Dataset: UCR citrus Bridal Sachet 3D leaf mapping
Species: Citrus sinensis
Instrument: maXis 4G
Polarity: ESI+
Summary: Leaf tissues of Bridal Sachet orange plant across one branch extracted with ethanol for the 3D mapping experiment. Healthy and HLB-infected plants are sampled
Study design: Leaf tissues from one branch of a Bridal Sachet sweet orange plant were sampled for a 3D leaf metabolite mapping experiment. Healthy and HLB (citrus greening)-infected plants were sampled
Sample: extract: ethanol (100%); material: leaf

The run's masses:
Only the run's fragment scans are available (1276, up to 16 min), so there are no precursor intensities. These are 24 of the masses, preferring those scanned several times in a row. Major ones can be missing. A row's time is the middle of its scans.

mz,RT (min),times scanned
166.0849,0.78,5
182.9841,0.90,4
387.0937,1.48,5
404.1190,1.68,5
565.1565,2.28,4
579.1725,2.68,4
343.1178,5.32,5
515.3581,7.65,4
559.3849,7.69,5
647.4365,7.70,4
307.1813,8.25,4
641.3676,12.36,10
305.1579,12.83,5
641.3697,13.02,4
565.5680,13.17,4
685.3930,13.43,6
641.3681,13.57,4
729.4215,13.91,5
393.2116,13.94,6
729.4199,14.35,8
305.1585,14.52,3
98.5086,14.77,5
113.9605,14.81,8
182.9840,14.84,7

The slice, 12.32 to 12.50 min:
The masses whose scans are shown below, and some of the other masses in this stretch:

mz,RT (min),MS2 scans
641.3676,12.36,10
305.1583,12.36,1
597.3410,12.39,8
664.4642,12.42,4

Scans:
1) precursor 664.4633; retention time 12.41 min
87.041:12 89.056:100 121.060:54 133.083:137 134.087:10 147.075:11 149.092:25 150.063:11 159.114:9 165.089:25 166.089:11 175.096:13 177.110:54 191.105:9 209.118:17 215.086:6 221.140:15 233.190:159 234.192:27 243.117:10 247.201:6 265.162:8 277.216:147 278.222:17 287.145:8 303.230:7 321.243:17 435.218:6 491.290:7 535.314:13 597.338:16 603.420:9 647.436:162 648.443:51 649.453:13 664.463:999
Losses from the precursor: NH3 to 647.436. [M+NH4]+ of C34H62O11; best candidate, uncertain: Oxtoxynol-10, CC(C)(C)CC(C)(C)c1ccc(OCCOCCOCCOCCOCCOCCOCCOCCOCCOCCO)cc1. Class: Benzene and substituted derivatives.
Structure candidates for C34H62O11 [M+NH4]+, most likely first: Oxtoxynol-10, CC(C)(C)CC(C)(C)c1ccc(OCCOCCOCCOCCOCCOCCOCCOCCOCCOCCO)cc1 (0.59) | CCCCCCCCc1ccc(OCCOCCOCCOCCOCCOCCOCCOCCOCCOCCO)cc1 (0.10) | CCCCCC(C)(C)c1ccc(OCCOCCOCCOCCOCCOCCOCCOCCOCCOCCO)cc1 (0.04) | not listed (0.27)

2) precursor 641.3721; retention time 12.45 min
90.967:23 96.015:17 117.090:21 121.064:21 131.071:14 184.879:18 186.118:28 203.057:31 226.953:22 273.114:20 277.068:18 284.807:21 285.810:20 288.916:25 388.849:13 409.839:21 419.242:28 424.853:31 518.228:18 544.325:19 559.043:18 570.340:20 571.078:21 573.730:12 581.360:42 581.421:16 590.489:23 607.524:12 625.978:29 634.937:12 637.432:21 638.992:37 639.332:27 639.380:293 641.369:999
The ion is C32H58KO10+. Another ion of the same compound would help confirm this.

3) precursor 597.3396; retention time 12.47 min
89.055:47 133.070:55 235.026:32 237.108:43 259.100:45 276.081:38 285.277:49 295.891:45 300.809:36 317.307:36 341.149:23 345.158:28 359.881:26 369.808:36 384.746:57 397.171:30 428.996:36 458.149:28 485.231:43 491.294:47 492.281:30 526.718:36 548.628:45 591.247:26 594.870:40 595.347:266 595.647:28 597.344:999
Ion formula probably C30H54KO9+. Another ion of the same compound would help confirm this.

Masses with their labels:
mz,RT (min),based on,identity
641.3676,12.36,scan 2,probably C32H58KO10+
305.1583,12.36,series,"likely an ethoxylated polymer, in a series with steps of C2H4O"
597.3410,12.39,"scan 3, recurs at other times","tentatively C30H54KO9+ (perhaps background, or a peak's tail)"
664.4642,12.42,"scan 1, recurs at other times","tentatively Oxtoxynol-10, C34H62O11 [M+NH4]+, usually a lab contaminant (perhaps background, or a peak's tail)"